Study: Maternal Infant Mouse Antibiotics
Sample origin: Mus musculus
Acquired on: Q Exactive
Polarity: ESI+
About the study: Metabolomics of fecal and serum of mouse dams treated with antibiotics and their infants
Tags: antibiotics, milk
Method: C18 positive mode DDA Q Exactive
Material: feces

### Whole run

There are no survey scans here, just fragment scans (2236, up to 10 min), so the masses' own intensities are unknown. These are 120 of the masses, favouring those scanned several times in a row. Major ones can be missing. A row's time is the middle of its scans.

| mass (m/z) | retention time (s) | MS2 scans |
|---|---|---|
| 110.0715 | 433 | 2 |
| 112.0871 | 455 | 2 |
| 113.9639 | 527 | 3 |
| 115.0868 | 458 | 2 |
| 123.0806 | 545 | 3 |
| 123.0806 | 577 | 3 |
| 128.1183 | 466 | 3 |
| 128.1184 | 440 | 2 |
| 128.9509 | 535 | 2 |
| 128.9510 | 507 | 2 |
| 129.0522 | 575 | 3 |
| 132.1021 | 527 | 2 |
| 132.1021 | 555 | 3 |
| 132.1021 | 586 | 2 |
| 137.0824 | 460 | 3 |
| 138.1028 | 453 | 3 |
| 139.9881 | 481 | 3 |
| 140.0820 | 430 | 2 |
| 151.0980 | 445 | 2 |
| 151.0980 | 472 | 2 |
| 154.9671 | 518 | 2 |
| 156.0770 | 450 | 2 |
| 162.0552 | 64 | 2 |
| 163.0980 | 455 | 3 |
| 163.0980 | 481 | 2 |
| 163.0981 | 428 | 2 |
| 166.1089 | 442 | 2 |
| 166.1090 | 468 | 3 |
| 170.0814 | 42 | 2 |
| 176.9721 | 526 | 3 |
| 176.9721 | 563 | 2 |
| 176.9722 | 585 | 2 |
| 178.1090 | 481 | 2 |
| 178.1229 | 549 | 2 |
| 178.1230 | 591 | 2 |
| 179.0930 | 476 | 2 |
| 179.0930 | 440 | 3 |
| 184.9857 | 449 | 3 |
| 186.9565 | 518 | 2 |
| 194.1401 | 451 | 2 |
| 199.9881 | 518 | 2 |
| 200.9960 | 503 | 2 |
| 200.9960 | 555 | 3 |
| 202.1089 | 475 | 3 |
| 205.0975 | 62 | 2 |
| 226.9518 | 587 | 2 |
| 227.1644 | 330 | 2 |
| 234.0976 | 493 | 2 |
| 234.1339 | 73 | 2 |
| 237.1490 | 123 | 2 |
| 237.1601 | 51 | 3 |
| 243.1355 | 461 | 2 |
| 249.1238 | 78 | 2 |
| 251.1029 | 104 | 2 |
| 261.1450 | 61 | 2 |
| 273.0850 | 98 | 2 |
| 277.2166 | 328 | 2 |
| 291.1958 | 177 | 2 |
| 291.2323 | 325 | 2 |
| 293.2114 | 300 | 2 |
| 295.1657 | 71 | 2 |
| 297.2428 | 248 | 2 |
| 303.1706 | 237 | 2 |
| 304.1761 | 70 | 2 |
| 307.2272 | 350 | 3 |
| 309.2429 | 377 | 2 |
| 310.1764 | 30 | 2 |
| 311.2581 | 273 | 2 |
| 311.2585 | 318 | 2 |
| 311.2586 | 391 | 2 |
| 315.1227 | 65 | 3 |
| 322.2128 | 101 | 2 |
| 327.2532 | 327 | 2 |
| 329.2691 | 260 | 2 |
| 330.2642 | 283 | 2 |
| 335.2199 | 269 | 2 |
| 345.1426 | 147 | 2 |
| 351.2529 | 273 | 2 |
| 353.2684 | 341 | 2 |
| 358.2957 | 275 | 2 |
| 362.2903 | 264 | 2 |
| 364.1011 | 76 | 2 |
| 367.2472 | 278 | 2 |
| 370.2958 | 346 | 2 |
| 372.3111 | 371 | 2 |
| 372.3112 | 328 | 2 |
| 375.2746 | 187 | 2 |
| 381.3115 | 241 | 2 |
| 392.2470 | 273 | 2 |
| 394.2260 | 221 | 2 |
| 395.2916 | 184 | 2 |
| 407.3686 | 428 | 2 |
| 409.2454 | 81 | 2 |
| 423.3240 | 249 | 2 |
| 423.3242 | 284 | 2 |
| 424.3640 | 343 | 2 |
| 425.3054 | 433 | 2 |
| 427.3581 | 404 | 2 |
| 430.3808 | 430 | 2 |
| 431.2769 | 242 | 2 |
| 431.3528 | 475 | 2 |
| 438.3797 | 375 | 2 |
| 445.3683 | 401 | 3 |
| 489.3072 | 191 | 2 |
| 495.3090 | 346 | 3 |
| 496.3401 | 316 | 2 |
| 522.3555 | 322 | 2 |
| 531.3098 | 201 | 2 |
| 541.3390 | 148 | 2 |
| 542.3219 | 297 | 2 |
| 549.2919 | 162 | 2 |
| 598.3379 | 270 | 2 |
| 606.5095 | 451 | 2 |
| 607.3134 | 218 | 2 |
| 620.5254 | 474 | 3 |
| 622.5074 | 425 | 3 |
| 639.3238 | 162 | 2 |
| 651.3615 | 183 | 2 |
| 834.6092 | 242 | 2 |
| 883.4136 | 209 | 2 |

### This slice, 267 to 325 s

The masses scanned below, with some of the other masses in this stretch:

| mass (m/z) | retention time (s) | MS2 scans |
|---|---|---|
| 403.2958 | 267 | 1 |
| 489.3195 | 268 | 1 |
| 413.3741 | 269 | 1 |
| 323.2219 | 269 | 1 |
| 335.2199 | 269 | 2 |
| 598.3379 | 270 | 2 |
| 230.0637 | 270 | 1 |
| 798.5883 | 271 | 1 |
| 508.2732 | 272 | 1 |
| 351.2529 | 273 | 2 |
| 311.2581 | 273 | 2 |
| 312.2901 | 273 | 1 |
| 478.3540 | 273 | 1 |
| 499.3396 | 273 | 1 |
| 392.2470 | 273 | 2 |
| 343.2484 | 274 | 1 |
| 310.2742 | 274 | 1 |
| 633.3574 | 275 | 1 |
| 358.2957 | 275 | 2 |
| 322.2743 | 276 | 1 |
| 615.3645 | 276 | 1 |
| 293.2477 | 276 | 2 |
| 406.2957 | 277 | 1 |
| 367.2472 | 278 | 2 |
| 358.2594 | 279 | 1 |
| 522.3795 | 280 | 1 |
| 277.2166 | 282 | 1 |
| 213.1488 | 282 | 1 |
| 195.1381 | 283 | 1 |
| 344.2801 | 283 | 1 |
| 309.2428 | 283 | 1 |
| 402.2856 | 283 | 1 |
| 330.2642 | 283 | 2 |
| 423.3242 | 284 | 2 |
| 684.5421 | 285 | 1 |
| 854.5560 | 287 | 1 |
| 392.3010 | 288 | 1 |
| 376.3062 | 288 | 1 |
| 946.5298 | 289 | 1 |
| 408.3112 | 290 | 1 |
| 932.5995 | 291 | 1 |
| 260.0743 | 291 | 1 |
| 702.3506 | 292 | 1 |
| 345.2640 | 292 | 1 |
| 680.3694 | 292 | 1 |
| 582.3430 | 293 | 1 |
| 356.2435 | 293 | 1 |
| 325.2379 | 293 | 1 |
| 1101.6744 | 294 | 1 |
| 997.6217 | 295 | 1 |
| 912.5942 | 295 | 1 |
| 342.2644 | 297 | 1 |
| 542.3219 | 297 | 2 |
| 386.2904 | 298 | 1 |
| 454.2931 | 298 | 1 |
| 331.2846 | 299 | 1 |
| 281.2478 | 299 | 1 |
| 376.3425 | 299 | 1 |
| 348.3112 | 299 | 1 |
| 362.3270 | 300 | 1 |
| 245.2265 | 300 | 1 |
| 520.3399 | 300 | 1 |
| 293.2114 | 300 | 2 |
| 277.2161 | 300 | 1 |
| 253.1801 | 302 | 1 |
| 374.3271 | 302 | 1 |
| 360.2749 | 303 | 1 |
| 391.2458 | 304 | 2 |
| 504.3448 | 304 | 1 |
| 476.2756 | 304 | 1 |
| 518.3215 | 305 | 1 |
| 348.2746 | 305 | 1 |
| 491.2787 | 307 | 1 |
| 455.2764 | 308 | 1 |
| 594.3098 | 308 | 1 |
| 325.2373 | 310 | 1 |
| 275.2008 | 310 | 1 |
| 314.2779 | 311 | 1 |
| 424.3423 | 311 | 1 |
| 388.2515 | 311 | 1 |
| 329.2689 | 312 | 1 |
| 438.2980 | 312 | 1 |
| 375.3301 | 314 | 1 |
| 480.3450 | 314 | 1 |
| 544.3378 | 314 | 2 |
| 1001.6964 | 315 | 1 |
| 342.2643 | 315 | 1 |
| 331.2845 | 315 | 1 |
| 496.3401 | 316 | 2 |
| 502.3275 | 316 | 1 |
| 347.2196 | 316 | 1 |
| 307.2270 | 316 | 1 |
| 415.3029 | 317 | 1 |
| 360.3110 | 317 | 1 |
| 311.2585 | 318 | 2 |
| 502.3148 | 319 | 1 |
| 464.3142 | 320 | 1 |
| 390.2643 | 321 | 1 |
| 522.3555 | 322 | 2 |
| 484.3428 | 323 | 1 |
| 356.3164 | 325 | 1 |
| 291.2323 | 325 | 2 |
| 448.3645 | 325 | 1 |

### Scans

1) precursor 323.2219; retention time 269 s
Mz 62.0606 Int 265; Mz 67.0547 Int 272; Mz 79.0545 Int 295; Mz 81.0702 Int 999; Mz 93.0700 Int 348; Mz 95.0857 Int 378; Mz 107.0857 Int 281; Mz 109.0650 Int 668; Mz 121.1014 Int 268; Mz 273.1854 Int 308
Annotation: Peaks explained: 109.0650 C7H9O+, 81.0702 C6H9+. Composition C19H31O4+; not identified further.

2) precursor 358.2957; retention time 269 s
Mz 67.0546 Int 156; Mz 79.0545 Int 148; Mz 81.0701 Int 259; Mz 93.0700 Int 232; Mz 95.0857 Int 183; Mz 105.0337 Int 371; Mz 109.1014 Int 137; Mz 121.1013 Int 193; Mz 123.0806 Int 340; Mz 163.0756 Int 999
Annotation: Tentative composition C20H40NO4+.

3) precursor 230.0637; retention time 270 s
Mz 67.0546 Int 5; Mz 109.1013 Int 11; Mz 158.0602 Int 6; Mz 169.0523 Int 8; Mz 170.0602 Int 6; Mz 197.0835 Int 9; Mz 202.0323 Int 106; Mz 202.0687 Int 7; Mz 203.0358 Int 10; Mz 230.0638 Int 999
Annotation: Peaks explained: 202.0687 C12H12NS+, 202.0323 C11H8NOS+. Likely formula C13H11NOS ([M+H]+, ion C13H12NOS+).
Ranked candidates for C13H11NOS [M+H]+:
13% CCN1C(=O)c2cccc3c(S)ccc1c23 (in silico)
87% not listed

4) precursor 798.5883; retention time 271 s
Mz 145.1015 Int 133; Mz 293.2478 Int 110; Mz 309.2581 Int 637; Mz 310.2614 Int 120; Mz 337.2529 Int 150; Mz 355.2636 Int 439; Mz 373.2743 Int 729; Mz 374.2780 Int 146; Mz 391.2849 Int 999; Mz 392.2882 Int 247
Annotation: Likely 12-Ketolithocholic acid, CC(CCC(=O)O)C1CCC2C3CCC4CC(O)CCC4(C)C3CC(=O)C12C or a close isomer (C24H38O4, [2M+NH4]+). Likely class: Steroids and steroid derivatives. This ion alone may not settle the call.

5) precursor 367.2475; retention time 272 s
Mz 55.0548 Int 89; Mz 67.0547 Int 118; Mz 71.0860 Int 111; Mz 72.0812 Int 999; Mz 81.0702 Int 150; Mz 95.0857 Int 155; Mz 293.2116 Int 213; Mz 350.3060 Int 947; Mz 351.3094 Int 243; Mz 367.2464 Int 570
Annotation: Composition C21H35O5+; not identified further. This scan alone may not settle the call.

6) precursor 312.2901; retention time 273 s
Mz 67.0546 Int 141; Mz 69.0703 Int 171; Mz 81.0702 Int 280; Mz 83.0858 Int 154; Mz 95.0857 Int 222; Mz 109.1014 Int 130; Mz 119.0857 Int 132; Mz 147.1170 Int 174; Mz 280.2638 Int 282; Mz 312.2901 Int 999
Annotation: Assigned product ions: 280.2638 C18H34NO+, 95.0857 C7H11+, 81.0702 C6H9+. Composition C19H38NO2+; not identified further.

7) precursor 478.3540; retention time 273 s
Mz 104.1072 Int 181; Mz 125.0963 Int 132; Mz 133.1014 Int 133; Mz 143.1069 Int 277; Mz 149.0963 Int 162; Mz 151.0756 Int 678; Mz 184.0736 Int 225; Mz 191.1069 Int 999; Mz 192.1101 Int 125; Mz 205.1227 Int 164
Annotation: Peaks explained: 191.1069 C12H15O2+, 151.0756 C9H11O2+, 143.1069 C8H15O2+. Likely formula C28H44O5 ([M+NH4]+, ion C28H48NO5+). Likely class: Prenol lipids.

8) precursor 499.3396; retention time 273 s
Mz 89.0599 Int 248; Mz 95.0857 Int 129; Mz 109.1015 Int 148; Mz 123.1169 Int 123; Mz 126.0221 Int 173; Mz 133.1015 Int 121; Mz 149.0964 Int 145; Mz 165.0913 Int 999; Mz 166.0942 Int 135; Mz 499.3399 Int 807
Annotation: Peaks explained: 165.0913 C10H13O2+, 149.0964 C10H13O+, 109.1015 C8H13+. Likely formula C29H48O5 ([M+Na]+, ion C29H48NaO5+).
Ranked candidates for C29H48O5 [M+Na]+:
17% CC1=C(C)C(=O)C(CCC(C)(O)CCCC(C)CCCC(C)CCCC(C)C(=O)O)=C(C)C1=O
9% Cc1c(C)c2c(c(C)c1O)CCC(C)(CCCC(C)CCCC(C)(O)CCCC(C)C(=O)O)O2 (in silico)
74% not listed

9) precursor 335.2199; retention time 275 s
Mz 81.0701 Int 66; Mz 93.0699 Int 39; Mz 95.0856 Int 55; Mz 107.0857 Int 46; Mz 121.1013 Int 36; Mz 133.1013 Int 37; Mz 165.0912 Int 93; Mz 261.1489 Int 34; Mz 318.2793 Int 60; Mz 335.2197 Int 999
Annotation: Tentative composition C18H32NaO4+. This scan alone may not settle the call.

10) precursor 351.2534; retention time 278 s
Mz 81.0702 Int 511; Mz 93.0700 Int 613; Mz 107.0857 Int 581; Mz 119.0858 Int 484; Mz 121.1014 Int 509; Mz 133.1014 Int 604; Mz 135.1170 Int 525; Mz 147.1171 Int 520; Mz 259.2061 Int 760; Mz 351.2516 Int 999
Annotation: Peaks explained: 259.2061 C18H27O+, 147.1171 C11H15+, 107.0857 C8H11+, 93.0700 C7H9+. Likely formula C21H34O4 ([M+H]+, ion C21H35O4+).

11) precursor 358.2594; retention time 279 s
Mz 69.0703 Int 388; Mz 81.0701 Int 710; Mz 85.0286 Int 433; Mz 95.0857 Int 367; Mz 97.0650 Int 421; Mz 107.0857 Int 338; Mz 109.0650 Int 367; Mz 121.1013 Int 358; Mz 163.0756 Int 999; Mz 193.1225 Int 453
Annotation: Fragments: 193.1225 C12H17O2+, 163.0756 C10H11O2+, 97.0650 C6H9O+, 85.0286 C4H5O2+, 81.0701 C6H9+, 69.0703 C5H9+. Tentative composition C19H36NO5+.

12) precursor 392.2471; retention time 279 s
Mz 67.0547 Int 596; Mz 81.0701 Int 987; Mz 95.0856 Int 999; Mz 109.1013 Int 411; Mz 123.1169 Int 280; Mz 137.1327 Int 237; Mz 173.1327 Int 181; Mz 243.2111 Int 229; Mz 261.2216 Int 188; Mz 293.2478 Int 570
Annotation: Assigned product ions: 95.0856 C7H11+, 81.0701 C6H9+, 67.0547 C5H7+. Likely formula C19H34O5S ([M+NH4]+, ion C19H38NO5S+).

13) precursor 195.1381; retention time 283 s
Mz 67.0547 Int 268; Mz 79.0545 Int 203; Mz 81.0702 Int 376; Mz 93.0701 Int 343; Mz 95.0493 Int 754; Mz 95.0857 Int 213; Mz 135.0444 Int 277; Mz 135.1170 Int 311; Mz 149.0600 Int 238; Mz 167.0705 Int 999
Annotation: Fragment formulas: 95.0857 C7H11+, 95.0493 C6H7O+, 93.0701 C7H9+, 81.0702 C6H9+, 79.0545 C6H7+, 67.0547 C5H7+. Composition C12H19O2+; not identified further.

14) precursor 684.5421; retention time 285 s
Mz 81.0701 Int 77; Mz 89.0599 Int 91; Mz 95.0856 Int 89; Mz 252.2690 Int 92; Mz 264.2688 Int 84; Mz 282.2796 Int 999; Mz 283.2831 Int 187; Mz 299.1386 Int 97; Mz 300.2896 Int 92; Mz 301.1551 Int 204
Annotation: Small ions: 95.0856 C7H11+, 89.0599 C4H9O2+, 81.0701 C6H9+.

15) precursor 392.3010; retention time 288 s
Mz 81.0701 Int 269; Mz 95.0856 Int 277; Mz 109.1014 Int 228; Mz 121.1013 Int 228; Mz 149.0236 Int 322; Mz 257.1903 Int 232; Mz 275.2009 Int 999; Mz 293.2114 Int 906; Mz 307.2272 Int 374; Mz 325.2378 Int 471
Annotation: Fragment formulas: 325.2378 C19H33O4+, 293.2114 C18H29O3+, 275.2009 C18H27O2+. Likely formula C20H38O6 ([M+NH4]+, ion C20H42NO6+). Likely class: Fatty Acyls.
Ranked candidates for C20H38O6 [M+NH4]+:
20% Dimethyl (+/-)-phloionate, COC(=O)CCCCCCCC(O)C(O)CCCCCCCC(=O)OC
80% not listed

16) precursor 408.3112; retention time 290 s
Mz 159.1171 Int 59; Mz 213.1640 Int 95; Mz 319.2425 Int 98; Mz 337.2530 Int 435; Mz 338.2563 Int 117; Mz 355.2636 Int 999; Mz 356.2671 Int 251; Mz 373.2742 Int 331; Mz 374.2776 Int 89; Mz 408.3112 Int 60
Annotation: Peaks explained: 373.2742 C24H37O3+, 355.2636 C24H35O2+, 337.2530 C24H33O+, 319.2425 C24H31+, 213.1640 C16H21+, 159.1171 C12H15+. Composition C24H42NO4+; not identified further.

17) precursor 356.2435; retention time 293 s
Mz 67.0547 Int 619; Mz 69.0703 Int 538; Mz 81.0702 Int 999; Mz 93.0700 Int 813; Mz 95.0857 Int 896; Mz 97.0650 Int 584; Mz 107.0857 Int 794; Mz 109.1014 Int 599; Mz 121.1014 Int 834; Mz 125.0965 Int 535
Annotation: Assigned product ions: 95.0857 C7H11+, 81.0702 C6H9+. Likely formula C19H30O5 ([M+NH4]+, ion C19H34NO5+).

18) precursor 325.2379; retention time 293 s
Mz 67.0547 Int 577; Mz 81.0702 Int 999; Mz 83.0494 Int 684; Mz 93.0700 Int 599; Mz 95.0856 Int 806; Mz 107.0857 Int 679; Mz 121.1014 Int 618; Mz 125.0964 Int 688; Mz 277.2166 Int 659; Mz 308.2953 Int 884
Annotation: Fragments: 125.0964 C8H13O+, 95.0856 C7H11+, 83.0494 C5H7O+, 81.0702 C6H9+. Likely formula C19H32O4 ([M+H]+, ion C19H33O4+).

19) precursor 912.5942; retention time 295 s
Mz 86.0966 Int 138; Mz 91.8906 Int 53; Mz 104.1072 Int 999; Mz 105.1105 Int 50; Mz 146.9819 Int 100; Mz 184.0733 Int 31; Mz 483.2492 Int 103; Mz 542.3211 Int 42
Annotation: Small ions: 104.1072 C5H14NO+, 86.0966 C5H12N+. Often a marker: 104.1072 (choline); isomers are possible.

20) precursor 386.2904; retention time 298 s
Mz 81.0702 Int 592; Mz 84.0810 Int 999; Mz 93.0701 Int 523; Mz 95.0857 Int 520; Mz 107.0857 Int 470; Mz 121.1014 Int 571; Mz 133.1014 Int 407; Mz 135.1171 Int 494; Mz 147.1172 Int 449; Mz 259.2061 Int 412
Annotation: Composition C21H40NO5+; not identified further. Likely class: Fatty Acyls.

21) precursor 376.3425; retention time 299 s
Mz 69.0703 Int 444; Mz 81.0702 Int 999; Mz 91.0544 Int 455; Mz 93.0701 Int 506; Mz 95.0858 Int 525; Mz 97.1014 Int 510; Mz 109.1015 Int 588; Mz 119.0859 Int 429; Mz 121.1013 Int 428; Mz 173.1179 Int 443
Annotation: Fragments: 109.1015 C8H13+, 97.1014 C7H13+, 95.0858 C7H11+, 81.0702 C6H9+. Tentative composition C21H46NO4+.

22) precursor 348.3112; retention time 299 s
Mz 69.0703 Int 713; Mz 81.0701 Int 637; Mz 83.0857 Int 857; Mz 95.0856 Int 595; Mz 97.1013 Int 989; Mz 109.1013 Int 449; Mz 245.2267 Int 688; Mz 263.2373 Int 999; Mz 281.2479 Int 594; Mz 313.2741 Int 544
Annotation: Fragments: 263.2373 C18H31O+, 245.2267 C18H29+, 97.1013 C7H13+, 83.0857 C6H11+, 81.0701 C6H9+, 69.0703 C5H9+. Level 3: related to the [M+NH4]+ ion of Neodihydroprotolichesterinic acid, CC1C(=O)OC(CCCCCCCCCC(C)(C)C)C1C(=O)O, with +H4 (+4.0313 Da). So [M+NH4]+ of C19H38O4. The formula is firmer than the structure.

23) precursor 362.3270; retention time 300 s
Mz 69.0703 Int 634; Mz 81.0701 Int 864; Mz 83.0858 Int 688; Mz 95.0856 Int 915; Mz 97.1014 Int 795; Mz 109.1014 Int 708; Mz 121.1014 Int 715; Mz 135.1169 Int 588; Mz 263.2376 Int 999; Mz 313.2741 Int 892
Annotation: Assigned ions: 313.2741 C19H37O3+, 263.2376 C18H31O+, 95.0856 C7H11+. Composition C20H44NO4+; not identified further. Likely class: Fatty Acyls.

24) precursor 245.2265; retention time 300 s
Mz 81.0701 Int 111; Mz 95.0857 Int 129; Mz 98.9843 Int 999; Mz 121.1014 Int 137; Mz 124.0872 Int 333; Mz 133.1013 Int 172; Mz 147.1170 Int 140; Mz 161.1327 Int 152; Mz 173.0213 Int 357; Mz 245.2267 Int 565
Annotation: Fragments: 161.1327 C12H17+, 147.1170 C11H15+, 95.0857 C7H11+. Composition C18H29+; not identified further. Much of the strong signal is not assigned to this ion.

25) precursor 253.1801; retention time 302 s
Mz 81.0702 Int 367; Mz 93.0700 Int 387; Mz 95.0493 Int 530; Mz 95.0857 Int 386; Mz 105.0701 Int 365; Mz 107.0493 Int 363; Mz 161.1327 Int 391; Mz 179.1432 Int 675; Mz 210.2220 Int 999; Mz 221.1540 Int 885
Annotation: Assigned ions: 221.1540 C14H21O2+, 179.1432 C12H19O+, 161.1327 C12H17+, 95.0857 C7H11+, 95.0493 C6H7O+, 93.0700 C7H9+. Likely formula C15H24O3 ([M+H]+, ion C15H25O3+).

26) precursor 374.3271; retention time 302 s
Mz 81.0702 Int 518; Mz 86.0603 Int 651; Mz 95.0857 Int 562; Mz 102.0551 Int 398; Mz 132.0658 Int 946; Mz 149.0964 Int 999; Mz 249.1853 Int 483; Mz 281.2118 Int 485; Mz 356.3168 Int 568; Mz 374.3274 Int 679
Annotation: Fragments: 149.0964 C10H13O+, 132.0658 C5H10NO3+. Likely formula C21H43NO4 ([M+H]+, ion C21H44NO4+). Likely class: Carboxylic acids and derivatives.

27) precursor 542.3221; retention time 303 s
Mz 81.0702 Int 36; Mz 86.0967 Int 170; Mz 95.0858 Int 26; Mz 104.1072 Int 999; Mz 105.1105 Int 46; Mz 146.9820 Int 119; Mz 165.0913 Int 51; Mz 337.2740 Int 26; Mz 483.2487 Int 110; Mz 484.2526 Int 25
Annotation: Assigned product ions: 483.2487 C23H41NaO7P+, 165.0913 C10H13O2+, 146.9820 C2H5NaO4P+, 104.1072 C5H14NO+, 86.0967 C5H12N+. Likely formula C26H50NO7P ([M+Na]+, ion C26H50NNaO7P+). Likely class: Glycerophospholipids.

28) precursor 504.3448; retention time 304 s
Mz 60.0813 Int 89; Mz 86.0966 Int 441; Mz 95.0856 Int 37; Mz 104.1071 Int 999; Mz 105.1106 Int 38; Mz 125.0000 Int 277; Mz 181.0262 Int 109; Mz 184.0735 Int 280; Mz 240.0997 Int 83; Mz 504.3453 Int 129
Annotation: Fragment formulas: 184.0735 C5H15NO4P+, 125.0000 C2H6O4P+, 104.1071 C5H14NO+, 86.0966 C5H12N+. Likely formula C26H50NO6P ([M+H]+, ion C26H51NO6P+). Likely class: Glycerophospholipids.

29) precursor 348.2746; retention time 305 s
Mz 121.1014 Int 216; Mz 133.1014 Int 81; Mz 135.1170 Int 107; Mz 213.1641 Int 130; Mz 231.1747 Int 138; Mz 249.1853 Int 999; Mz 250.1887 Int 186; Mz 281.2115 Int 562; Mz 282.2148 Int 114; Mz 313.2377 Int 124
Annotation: Fragments: 281.2115 C17H29O3+, 249.1853 C16H25O2+. Likely formula C18H34O5 ([M+NH4]+, ion C18H38NO5+). Likely class: Fatty Acyls.
Ranked candidates for C18H34O5 [M+NH4]+:
11% COC(=O)CCCCCCCC(O)CCCCCCC(=O)OC (in silico)
3% COC(=O)CCCCCCCCC(O)CCCCCC(=O)OC (in silico)
86% not listed

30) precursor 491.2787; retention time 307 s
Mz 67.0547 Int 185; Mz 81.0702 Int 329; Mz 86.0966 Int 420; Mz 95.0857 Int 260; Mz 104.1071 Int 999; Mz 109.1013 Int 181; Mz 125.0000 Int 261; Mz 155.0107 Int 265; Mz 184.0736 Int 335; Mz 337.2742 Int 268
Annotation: Small ions: 104.1071 C5H14NO+, 95.0857 C7H11+, 86.0966 C5H12N+, 81.0702 C6H9+, 67.0547 C5H7+. Often a marker: 104.1071 (choline); isomers are possible.

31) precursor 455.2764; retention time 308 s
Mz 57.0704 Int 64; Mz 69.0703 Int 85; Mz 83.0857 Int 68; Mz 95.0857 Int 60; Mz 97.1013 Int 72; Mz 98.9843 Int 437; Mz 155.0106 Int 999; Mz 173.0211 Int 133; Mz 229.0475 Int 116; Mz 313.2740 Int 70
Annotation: Likely formula C21H43O8P ([M+H]+, ion C21H44O8P+). Likely class: Glycerophospholipids.

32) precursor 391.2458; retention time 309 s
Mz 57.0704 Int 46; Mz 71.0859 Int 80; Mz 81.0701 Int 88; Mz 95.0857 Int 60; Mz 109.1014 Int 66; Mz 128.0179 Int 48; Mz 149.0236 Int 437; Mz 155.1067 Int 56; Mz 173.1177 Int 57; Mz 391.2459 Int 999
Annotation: Likely formula C21H36O5 ([M+Na]+, ion C21H36NaO5+). This scan alone may not settle the call.

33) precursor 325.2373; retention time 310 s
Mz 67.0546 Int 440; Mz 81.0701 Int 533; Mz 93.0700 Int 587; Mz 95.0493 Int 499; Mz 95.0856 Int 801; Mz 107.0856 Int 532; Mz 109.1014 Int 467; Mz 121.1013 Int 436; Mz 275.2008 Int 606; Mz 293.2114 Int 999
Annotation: Peaks explained: 95.0856 C7H11+, 93.0700 C7H9+, 81.0701 C6H9+. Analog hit: FA 18:3;O | [M+H]+ | delta +30.0106 | +CH2O. Likely C19H32O4, observed as [M+H]+. The formula is firmer than the structure.

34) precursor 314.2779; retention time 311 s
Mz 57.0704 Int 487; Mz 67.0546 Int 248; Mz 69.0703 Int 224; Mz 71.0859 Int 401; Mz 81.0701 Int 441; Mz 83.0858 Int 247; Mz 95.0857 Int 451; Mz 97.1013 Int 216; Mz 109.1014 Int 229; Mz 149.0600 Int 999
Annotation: Tentative composition C19H37O3+. What was isolated is the M+1 isotope of that ion.

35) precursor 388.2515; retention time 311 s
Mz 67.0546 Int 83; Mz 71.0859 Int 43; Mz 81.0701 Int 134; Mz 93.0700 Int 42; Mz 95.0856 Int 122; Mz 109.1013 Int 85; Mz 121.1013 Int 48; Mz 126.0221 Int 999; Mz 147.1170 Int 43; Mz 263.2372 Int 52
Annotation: [M+H]+ of FA 18:2 amide of taurine, C20H37NO4S; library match, given at the level the spectrum supports. Double-bond position and branching are not determined.

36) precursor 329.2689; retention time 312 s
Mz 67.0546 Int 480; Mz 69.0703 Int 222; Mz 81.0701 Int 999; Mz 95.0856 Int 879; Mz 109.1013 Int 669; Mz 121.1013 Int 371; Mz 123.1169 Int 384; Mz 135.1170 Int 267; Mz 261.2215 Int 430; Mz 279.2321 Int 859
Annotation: Assigned product ions: 279.2321 C18H31O2+, 109.1013 C8H13+, 95.0856 C7H11+, 81.0701 C6H9+. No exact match. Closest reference: FA 18:1;O2 ([M+H]+ 315.2530), shifted by +14.0157 (+CH2). Formula C19H36O4, [M+H]+. The scaffold is a hypothesis.

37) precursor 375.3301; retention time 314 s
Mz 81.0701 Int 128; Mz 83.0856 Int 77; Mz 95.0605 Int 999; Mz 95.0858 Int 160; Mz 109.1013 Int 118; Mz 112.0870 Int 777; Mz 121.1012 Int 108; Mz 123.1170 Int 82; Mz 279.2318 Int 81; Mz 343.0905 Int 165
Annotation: Tentative composition C21H44NO4+. What was isolated is the M+1 isotope of that ion.

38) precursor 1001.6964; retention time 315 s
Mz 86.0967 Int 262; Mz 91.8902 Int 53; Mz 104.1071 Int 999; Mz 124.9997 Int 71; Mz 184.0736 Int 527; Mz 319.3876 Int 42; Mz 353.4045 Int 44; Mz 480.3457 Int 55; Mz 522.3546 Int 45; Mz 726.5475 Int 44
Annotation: Small ions: 104.1071 C5H14NO+, 86.0967 C5H12N+. Often a marker: 104.1071 (choline); isomers are possible.

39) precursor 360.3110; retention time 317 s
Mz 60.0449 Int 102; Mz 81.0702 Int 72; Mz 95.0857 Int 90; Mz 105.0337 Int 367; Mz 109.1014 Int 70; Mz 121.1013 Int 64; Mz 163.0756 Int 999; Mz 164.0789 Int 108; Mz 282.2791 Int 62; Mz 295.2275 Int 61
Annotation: Tentative composition C20H42NO4+. This scan alone may not settle the call.

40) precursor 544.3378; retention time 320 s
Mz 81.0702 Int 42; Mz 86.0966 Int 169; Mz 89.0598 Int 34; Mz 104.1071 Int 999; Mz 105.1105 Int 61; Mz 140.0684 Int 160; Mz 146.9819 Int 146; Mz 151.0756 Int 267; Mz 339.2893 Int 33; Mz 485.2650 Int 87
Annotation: Probably LPC 18:1, C26H52NO7P, as [M+Na]+. This ion alone may not settle the call.

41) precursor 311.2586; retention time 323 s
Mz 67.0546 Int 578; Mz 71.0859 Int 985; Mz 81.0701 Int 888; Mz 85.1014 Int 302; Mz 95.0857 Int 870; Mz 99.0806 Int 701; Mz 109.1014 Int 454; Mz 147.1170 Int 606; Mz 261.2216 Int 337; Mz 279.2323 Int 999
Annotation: A weak lead: FA 18:2;O methyl ester, C19H34O3, [M+H]+.

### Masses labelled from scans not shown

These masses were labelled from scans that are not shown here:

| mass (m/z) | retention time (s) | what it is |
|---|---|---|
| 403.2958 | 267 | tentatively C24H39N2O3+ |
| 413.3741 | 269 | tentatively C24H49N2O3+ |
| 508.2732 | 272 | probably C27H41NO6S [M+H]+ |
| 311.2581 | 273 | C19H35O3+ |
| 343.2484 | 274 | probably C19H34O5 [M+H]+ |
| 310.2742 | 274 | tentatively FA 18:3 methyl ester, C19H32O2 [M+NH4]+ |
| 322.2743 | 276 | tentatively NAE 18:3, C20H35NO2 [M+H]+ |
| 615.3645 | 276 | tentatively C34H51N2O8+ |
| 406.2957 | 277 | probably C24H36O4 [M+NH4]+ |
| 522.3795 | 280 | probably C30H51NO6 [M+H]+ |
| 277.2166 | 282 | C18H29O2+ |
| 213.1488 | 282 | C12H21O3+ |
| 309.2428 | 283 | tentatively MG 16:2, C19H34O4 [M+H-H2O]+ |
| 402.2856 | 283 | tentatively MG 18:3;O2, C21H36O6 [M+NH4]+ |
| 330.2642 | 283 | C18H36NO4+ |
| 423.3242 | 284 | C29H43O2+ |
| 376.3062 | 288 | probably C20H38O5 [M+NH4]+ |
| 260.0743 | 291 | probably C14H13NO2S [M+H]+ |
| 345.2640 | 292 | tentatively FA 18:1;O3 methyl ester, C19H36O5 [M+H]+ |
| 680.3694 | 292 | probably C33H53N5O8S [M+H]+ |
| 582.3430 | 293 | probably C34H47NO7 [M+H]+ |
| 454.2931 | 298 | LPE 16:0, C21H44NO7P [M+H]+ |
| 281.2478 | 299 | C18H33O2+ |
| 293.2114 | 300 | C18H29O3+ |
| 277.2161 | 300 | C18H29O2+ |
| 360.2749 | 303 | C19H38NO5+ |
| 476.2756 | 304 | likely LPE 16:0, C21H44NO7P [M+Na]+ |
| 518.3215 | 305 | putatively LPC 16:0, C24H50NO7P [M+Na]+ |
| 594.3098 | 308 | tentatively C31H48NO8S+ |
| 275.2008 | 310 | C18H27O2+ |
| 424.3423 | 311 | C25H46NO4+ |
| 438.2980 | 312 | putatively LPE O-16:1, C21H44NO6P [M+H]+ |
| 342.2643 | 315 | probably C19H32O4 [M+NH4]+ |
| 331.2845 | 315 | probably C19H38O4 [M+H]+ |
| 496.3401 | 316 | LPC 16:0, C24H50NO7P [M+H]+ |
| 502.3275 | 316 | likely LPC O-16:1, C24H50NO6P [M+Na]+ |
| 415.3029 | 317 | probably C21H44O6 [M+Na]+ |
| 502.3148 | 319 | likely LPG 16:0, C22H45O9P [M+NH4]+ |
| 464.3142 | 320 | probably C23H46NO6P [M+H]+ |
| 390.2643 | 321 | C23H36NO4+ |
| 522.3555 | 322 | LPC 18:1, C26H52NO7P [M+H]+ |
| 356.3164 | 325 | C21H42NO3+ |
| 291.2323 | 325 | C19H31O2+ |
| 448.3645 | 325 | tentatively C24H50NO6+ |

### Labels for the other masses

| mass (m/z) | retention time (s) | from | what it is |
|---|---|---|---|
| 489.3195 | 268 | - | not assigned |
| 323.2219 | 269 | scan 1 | C19H31O4+ |
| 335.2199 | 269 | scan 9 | tentatively C18H32NaO4+ |
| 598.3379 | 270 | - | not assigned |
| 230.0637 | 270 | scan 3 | probably C13H11NOS [M+H]+ |
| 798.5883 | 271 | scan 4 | likely 12-Ketolithocholic acid or an isomer, C24H38O4 [2M+NH4]+ |
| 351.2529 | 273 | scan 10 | probably C21H34O4 [M+H]+ |
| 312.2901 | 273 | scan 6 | C19H38NO2+ |
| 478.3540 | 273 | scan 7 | probably C28H44O5 [M+NH4]+ |
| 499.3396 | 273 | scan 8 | probably C29H48O5 [M+Na]+ |
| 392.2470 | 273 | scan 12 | probably C19H34O5S [M+NH4]+ |
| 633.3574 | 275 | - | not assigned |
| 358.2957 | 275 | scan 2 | tentatively C20H40NO4+ |
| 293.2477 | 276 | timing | probably [M+H]+ of the molecule that gives 310.2742 (tentatively FA 18:3 methyl ester) |
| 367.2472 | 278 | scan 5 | probably C21H35O5+ |
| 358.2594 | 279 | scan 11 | tentatively C19H36NO5+ |
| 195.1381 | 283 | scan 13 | C12H19O2+ |
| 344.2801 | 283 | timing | probably [M+NH4]+ of the molecule that gives 309.2428 (tentatively MG 16:2) |
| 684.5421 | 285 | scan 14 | not assigned |
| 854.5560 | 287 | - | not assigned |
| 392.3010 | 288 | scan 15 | probably C20H38O6 [M+NH4]+ |
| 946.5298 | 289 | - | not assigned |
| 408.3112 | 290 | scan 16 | C24H42NO4+ |
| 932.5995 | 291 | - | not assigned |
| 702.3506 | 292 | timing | probably [M+Na]+ of the molecule that gives 680.3694 (C33H53N5O8S) |
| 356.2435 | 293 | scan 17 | probably C19H30O5 [M+NH4]+ |
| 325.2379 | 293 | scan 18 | probably C19H32O4 [M+H]+ |
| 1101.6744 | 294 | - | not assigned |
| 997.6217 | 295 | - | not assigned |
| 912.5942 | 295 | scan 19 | not assigned |
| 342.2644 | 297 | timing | probably [M+NH4]+ of the molecule that gives 325.2379 (C19H32O4) |
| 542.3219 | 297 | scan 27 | probably C26H50NO7P [M+Na]+ |
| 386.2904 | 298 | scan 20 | C21H40NO5+ |
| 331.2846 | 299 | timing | probably [M+H]+ of the molecule that gives 348.3112 (C19H38O4) |
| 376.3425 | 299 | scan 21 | tentatively C21H46NO4+ |
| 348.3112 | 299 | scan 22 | probably C19H38O4 [M+NH4]+ |
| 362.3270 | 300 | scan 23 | C20H44NO4+ |
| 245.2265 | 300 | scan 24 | probably C18H29+ (the spectrum may be mixed) |
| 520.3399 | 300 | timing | probably [M+H]+ of the molecule that gives 542.3219 (C26H50NO7P) |
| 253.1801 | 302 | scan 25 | probably C15H24O3 [M+H]+ |
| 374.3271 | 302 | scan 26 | probably C21H43NO4 [M+H]+ |
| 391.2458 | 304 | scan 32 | probably C21H36O5 [M+Na]+ |
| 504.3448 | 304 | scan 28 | probably C26H50NO6P [M+H]+ |
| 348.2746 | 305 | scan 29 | probably C18H34O5 [M+NH4]+ |
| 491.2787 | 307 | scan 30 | not assigned |
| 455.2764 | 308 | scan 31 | probably C21H43O8P [M+H]+ |
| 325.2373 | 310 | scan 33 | probably C19H32O4 [M+H]+ |
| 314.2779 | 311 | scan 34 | perhaps an isotope peak of C19H37O3+ |
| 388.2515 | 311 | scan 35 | putatively FA 18:2 amide of taurine, C20H37NO4S [M+H]+ |
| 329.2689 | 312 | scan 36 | probably C19H36O4 [M+H]+ |
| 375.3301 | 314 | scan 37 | perhaps an isotope peak of C21H44NO4+ |
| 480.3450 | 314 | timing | probably [M+H]+ of the molecule that gives 502.3275 (likely LPC O-16:1) |
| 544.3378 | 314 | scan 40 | likely LPC 18:1, C26H52NO7P [M+Na]+ |
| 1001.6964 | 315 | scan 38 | not assigned |
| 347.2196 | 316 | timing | probably [M+Na]+ of the molecule that gives 342.2643 (C19H32O4) |
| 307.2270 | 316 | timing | probably [M+H-H2O]+ of the molecule that gives 342.2643 (C19H32O4) |
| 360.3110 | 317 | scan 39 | tentatively C20H42NO4+ |
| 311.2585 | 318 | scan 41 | tentatively FA 18:2;O methyl ester, C19H34O3 [M+H]+ |
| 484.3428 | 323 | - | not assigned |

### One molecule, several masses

- At 274 s, 2 masses probably come from one molecule, tentatively FA 18:3 methyl ester (C19H32O2): 310.2742 [M+NH4]+ and 293.2477 [M+H]+.
- At 283 s, 2 masses probably come from one molecule, tentatively MG 16:2 (C19H34O4): 309.2428 [M+H-H2O]+ and 344.2801 [M+NH4]+.
- At 292 s, 2 masses probably come from one molecule, C33H53N5O8S: 680.3694 [M+H]+ and 702.3506 [M+Na]+.
- At 293 s, 2 masses probably come from one molecule, C19H32O4: 325.2379 [M+H]+ and 342.2644 [M+NH4]+.
- At 297 s, 2 masses probably come from one molecule, C26H50NO7P: 542.3219 [M+Na]+ and 520.3399 [M+H]+.
- At 299 s, 2 masses probably come from one molecule, C19H38O4: 348.3112 [M+NH4]+ and 331.2846 [M+H]+.
- At 315 s, 3 masses probably come from one molecule, C19H32O4: 342.2643 [M+NH4]+, 347.2196 [M+Na]+ and 307.2270 [M+H-H2O]+.
- At 316 s, 2 masses probably come from one molecule, likely LPC O-16:1 (C24H50NO6P): 502.3275 [M+Na]+ and 480.3450 [M+H]+.